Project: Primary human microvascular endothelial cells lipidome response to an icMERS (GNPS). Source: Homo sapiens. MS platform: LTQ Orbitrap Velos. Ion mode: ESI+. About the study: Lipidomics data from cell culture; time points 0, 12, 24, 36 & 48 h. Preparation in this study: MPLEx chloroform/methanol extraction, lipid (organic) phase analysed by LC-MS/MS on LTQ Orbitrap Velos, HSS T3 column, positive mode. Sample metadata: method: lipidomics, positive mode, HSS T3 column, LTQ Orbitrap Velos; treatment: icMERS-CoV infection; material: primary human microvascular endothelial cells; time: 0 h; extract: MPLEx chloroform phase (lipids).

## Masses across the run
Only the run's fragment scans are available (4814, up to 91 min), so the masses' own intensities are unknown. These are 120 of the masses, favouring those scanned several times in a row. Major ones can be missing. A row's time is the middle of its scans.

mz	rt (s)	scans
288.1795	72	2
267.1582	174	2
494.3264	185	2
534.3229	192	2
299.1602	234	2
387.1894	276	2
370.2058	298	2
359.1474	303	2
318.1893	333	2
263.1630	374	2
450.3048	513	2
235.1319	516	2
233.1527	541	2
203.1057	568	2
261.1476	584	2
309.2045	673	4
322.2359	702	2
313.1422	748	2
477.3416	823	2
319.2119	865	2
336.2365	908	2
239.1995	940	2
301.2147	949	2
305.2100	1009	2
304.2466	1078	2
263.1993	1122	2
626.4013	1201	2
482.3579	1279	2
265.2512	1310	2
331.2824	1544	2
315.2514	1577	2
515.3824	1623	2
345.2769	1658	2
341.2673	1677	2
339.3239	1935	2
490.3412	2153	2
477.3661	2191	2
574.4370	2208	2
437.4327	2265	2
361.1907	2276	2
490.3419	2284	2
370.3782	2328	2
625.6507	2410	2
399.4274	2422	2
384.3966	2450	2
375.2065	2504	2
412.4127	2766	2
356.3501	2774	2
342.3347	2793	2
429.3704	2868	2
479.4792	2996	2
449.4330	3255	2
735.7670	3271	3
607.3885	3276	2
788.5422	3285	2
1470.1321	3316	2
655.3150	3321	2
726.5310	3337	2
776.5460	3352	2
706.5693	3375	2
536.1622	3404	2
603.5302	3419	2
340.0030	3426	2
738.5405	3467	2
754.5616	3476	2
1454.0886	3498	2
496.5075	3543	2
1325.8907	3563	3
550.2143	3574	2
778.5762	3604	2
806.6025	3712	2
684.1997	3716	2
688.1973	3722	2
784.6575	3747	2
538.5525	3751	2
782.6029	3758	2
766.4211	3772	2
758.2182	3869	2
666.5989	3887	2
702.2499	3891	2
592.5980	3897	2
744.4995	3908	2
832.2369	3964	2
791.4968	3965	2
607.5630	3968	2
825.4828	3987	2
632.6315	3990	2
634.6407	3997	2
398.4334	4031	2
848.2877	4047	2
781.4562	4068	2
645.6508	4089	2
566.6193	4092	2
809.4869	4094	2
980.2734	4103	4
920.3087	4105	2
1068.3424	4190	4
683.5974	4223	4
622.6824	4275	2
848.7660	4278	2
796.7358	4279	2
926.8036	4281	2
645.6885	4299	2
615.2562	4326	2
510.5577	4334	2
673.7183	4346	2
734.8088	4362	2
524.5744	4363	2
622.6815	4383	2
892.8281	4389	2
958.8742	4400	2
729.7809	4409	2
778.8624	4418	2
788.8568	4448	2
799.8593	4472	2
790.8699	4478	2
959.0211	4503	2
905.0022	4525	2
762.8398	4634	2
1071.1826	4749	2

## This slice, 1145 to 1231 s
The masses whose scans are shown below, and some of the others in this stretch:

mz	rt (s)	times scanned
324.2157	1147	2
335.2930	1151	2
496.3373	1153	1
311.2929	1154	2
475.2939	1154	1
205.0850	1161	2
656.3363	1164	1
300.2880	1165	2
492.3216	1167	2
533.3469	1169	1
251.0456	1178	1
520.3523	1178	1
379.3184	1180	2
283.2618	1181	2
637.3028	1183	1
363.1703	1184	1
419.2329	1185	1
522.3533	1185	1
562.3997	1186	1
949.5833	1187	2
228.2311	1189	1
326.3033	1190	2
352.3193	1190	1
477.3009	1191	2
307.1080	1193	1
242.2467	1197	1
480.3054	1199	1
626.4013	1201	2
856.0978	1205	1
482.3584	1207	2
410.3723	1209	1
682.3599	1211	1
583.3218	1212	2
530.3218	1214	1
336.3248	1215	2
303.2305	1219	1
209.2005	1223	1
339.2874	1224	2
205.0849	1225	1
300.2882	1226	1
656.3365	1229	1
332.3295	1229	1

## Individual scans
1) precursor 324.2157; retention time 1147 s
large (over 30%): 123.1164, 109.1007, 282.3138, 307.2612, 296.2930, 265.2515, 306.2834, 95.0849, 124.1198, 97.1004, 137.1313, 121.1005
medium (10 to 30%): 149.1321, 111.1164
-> Ion formula probably C18H30NO4+.

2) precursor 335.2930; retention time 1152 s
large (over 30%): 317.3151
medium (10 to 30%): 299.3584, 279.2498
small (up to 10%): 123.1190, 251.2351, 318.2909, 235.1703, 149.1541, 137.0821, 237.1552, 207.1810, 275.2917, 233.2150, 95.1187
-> Composition C22H39O2+; not identified further. A better scan would help confirm this.

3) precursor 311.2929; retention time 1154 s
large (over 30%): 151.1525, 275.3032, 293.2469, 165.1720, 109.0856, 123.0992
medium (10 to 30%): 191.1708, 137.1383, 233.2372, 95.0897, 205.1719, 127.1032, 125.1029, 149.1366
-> Ion formula probably C20H39O2+. Some main peaks are unassigned, so the spectrum may be mixed.

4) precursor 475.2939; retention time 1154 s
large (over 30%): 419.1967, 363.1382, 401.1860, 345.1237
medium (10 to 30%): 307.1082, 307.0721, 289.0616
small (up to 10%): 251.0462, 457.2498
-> Ion formula probably C28H44O4P+. Some main peaks are unassigned, so the spectrum may be mixed.

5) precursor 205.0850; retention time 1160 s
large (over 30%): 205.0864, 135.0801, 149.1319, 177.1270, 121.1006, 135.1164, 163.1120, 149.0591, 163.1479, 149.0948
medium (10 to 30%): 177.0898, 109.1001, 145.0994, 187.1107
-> Composition C12H13O3+; not identified further.

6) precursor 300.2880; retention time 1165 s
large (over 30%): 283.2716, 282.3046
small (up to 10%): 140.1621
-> Composition C18H38NO2+; not identified further. Some main peaks are unassigned, so the spectrum may be mixed.

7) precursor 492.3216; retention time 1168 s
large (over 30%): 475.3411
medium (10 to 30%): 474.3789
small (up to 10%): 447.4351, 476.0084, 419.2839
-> Ion formula probably C28H47NO4P+. A better scan would help confirm this. Some main peaks are unassigned, so the spectrum may be mixed.

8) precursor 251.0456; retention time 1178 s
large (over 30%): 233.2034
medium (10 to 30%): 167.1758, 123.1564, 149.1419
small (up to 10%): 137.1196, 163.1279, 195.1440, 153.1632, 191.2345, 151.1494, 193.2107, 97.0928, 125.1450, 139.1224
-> No confident formula. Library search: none.

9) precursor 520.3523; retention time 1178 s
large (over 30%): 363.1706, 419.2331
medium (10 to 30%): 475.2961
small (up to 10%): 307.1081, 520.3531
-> [M+NH4]+ of C30H47O4P; best candidate, uncertain: bis(2,4-ditert-butylphenyl) ethyl phosphate, CCOP(=O)(Oc1ccc(C(C)(C)C)cc1C(C)(C)C)Oc1ccc(C(C)(C)C)cc1C(C)(C)C. A better scan would help confirm this. Confidence 0.66.
Assigned peaks: m/z 307.1081 C16H20O4P+; m/z 363.1706 C20H28O4P+; m/z 419.2331 C24H36O4P+; m/z 475.2961 C28H44O4P+; m/z 520.3531 C30H51NO4P+ (precursor)
Chance of each structure for C30H47O4P [M+NH4]+: bis(2,4-ditert-butylphenyl) ethyl phosphate, CCOP(=O)(Oc1ccc(C(C)(C)C)cc1C(C)(C)C)Oc1ccc(C(C)(C)C)cc1C(C)(C)C 66%; not listed 34%

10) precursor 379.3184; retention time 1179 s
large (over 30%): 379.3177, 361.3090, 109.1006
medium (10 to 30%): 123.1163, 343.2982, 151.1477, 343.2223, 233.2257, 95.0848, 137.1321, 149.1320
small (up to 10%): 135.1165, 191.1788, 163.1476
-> Composition C24H43O3+; not identified further. Confidence 0.98.
Assigned peaks: m/z 95.0848 C7H11+; m/z 109.1006 C8H13+; m/z 123.1163 C9H15+; m/z 135.1165 C10H15+; m/z 137.1321 C10H17+; m/z 149.1320 C11H17+; m/z 151.1477 C11H19+; m/z 163.1476 C12H19+; m/z 191.1788 C14H23+; m/z 233.2257 C17H29+; m/z 343.2982 C24H39O+; m/z 361.3090 C24H41O2+; m/z 379.3177 C24H43O3+ (precursor)

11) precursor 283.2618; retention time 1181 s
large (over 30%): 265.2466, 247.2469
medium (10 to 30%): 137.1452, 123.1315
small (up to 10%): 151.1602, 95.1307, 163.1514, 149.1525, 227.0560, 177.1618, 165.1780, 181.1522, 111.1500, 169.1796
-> C18H35O2+; most likely C18H34O2 as [M+H]+. No structure assigned. Some main peaks are unassigned, so the spectrum may be mixed.

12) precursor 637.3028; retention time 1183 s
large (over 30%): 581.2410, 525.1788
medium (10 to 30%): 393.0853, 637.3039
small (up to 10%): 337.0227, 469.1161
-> Neutral losses: C4H8 to 581.2410. Formula candidates: C29H49O15+, score 0.83. The first would be C29H48O15 as [M+H]+. Assuming C29H49O15+: peaks explained: 581.2410 C25H41O15+, 525.1788 C21H33O15+, 469.1161 C17H25O15+, 393.0853 C11H21O15+. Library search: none.

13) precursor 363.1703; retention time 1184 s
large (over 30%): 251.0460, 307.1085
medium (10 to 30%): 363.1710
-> C20H28O4P+; most likely C20H27O4P as [M+H]+. No structure assigned. Confidence 0.72. Likely class: Organic phosphoric acids and derivatives.
Assigned peaks: m/z 251.0460 C12H12O4P+; m/z 307.1085 C16H20O4P+; m/z 363.1710 C20H28O4P+ (precursor)
Chance of each structure for C20H27O4P [M+H]+: bis(4-tert-butylphenyl) hydrogen phosphate, CC(C)(C)c1ccc(OP(=O)(O)Oc2ccc(C(C)(C)C)cc2)cc1 28%; bis(2-tert-butylphenyl) hydrogen phosphate, CC(C)(C)c1ccccc1OP(=O)(O)Oc1ccccc1C(C)(C)C 8%; not listed 64%

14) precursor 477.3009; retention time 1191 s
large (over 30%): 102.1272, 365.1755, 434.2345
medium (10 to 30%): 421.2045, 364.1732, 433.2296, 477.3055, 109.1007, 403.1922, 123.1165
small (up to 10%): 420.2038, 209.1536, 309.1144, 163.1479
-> Low-mass fragments fit 163.1479 C12H19+, 123.1165 C9H15+, 109.1007 C8H13+, 102.1272 C6H16N+. No confident formula. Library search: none.

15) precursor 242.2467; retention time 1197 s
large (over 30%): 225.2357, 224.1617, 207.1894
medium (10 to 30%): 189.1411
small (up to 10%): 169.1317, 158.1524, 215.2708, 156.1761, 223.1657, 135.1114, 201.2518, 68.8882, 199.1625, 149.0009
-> Ion formula probably C15H32NO+. A better scan would help confirm this.

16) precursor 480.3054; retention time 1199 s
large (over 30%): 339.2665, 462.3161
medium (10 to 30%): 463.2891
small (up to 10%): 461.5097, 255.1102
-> Ion formula probably C23H47NO7P+. A better scan would help confirm this. Confidence 0.69.

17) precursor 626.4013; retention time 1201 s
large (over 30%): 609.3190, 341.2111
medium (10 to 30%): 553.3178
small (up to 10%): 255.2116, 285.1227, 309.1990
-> Composition C37H56NO7+; not identified further. A better scan would help confirm this. Some main peaks are unassigned, so the spectrum may be mixed.

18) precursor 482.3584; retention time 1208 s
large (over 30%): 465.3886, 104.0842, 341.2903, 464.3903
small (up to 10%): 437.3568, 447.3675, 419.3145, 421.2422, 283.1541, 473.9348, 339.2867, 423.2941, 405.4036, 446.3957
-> Composition C24H53NO6P+; not identified further. A better scan would help confirm this.

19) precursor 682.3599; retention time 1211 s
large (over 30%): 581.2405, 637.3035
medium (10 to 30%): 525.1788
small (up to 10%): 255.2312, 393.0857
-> Neutral losses: C2H7N to 637.3035. Formula candidates: C31H56NO15+, score 0.79. Assuming C31H56NO15+: peaks explained: 637.3035 C29H49O15+, 581.2405 C25H41O15+, 525.1788 C21H33O15+, 393.0857 C11H21O15+, 255.2312 C16H31O2+. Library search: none.

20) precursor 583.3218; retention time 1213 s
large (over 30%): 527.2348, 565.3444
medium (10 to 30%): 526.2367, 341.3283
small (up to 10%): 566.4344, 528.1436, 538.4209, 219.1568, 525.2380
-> Composition C32H48NaO8+; not identified further. A better scan would help confirm this. Some main peaks are unassigned, so the spectrum may be mixed.

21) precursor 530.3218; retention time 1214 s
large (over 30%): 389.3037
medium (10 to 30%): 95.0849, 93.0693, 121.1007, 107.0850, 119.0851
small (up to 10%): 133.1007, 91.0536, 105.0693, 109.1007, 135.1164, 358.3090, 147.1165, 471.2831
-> LPE 22:4, C27H48NO7P, [M+H]+; lysophosphatidylethanolamine by its class-specific fragments. The chain is known only by its carbons and double bonds.
Assigned peaks: m/z 91.0536 C7H7+; m/z 93.0693 C7H9+; m/z 95.0849 C7H11+; m/z 105.0693 C8H9+; m/z 107.0850 C8H11+; m/z 109.1007 C8H13+; m/z 119.0851 C9H11+; m/z 121.1007 C9H13+; m/z 133.1007 C10H13+; m/z 135.1164 C10H15+; m/z 147.1165 C11H15+; m/z 358.3090 C24H40NO+; m/z 389.3037 C25H41O3+; m/z 471.2831 C25H44O6P+

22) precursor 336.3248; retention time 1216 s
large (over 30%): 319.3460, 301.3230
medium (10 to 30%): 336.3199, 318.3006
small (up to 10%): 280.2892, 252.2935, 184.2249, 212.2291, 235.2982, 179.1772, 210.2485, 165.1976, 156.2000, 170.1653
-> Composition C22H42NO+; not identified further. A better scan would help confirm this. Some main peaks are unassigned, so the spectrum may be mixed.

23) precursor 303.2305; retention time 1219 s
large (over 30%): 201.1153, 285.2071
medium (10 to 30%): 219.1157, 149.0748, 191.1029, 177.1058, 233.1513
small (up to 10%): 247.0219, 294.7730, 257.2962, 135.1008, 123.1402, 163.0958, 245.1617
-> Ion formula probably C20H31O2+. A better scan would help confirm this. Some main peaks are unassigned, so the spectrum may be mixed.

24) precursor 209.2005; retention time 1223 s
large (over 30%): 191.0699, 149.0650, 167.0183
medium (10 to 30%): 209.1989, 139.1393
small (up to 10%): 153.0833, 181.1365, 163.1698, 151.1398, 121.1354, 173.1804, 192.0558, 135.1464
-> Composition C13H25N2+; not identified further. A better scan would help confirm this. Some main peaks are unassigned, so the spectrum may be mixed.

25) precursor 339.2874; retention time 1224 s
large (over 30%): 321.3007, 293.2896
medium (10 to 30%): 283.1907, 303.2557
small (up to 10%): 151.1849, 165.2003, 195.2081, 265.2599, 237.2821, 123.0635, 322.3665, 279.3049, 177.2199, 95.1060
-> Composition C21H39O3+; not identified further. A better scan would help confirm this. Some main peaks are unassigned, so the spectrum may be mixed.

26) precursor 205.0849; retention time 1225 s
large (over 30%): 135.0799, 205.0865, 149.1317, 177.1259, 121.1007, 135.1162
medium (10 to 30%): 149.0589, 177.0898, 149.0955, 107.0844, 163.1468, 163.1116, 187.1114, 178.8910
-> Ion formula probably C12H13O3+.

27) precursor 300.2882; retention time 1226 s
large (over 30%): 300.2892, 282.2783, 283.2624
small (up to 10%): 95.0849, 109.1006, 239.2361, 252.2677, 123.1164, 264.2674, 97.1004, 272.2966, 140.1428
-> Likely Palmitoylethanolamide, CCCCCCCCCCCCCCCC(=O)NCCO or a close isomer (C18H37NO2, [M+H]+). Confidence 0.87.
Assigned peaks: m/z 95.0849 C7H11+; m/z 109.1006 C8H13+; m/z 123.1164 C9H15+; m/z 239.2361 C16H31O+; m/z 252.2677 C17H34N+; m/z 282.2783 C18H36NO+; m/z 283.2624 C18H35O2+; m/z 300.2892 C18H38NO2+ (precursor)
Chance of each structure for C18H37NO2 [M+H]+: Palmitoylethanolamide, CCCCCCCCCCCCCCCC(=O)NCCO 36%; 2-aminoethyl hexadecanoate, CCCCCCCCCCCCCCCC(=O)OCCN 4%; not listed 60%

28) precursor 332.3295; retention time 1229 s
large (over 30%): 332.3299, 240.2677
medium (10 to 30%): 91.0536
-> Likely Benzyl-dimethyl-tetradecylammonium, CCCCCCCCCCCCCC[N+](C)(C)Cc1ccccc1 or a close isomer (C23H42N, [M]+). Confidence 0.90.
Assigned peaks: m/z 91.0536 C7H7+; m/z 240.2677 C16H34N+; m/z 332.3299 C23H42N+ (precursor)
Chance of each structure: Benzyl-dimethyl-tetradecylammonium, CCCCCCCCCCCCCC[N+](C)(C)Cc1ccccc1 as [M]+ 48%; N-benzyl-14-methylpentadecan-1-amine, CC(C)CCCCCCCCCCCCCNCc1ccccc1 as [M+H]+ 8%; N-benzylhexadecan-1-amine, CCCCCCCCCCCCCCCCNCc1ccccc1 as [M+H]+ 4%; not listed 40%

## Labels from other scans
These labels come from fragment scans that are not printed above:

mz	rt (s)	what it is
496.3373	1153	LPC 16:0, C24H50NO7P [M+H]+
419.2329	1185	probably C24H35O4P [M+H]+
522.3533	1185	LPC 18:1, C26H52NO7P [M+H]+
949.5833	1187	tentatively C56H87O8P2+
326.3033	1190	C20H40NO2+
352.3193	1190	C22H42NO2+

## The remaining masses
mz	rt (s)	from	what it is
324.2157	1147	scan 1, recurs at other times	tentatively C18H30NO4+ (perhaps background, or a peak's tail)
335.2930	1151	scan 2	probably C22H39O2+
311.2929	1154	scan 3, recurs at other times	tentatively C20H39O2+ (the spectrum may be mixed) (perhaps background, or a peak's tail)
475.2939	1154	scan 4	tentatively C28H44O4P+ (the spectrum may be mixed)
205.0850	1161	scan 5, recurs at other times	probably C12H13O3+ (perhaps background, or a peak's tail)
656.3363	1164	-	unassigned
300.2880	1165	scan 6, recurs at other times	probably C18H38NO2+ (the spectrum may be mixed) (perhaps background, or a peak's tail)
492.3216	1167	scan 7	tentatively C28H47NO4P+ (the spectrum may be mixed)
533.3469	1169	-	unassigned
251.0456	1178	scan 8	unassigned
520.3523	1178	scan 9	tentatively bis(2,4-ditert-butylphenyl) ethyl phosphate, C30H47O4P [M+NH4]+, usually a lab contaminant
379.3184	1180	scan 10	C24H43O3+
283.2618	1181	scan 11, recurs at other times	probably C18H34O2 [M+H]+ (the spectrum may be mixed) (perhaps background, or a peak's tail)
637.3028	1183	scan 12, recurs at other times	unassigned (perhaps background, or a peak's tail)
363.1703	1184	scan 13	probably C20H27O4P [M+H]+
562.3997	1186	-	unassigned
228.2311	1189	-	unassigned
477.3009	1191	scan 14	unassigned
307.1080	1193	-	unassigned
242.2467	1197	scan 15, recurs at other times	tentatively C15H32NO+ (perhaps background, or a peak's tail)
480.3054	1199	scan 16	tentatively C23H47NO7P+
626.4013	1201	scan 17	probably C37H56NO7+ (the spectrum may be mixed)
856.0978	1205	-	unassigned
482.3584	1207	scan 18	probably C24H53NO6P+
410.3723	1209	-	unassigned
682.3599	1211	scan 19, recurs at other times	unassigned (perhaps background, or a peak's tail)
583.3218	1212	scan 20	probably C32H48NaO8+ (the spectrum may be mixed)
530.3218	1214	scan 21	LPE 22:4, C27H48NO7P [M+H]+
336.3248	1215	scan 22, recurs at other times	probably C22H42NO+ (the spectrum may be mixed) (perhaps background, or a peak's tail)
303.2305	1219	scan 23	tentatively C20H31O2+ (the spectrum may be mixed)
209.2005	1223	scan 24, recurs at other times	probably C13H25N2+ (the spectrum may be mixed) (perhaps background, or a peak's tail)
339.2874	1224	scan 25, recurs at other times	probably C21H39O3+ (the spectrum may be mixed) (perhaps background, or a peak's tail)
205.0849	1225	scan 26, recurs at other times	tentatively C12H13O3+ (perhaps background, or a peak's tail)
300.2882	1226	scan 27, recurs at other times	likely Palmitoylethanolamide or an isomer, C18H37NO2 [M+H]+ (perhaps background, or a peak's tail)
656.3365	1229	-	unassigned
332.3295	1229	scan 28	likely Benzyl-dimethyl-tetradecylammonium or an isomer, C23H42N [M]+, usually a lab contaminant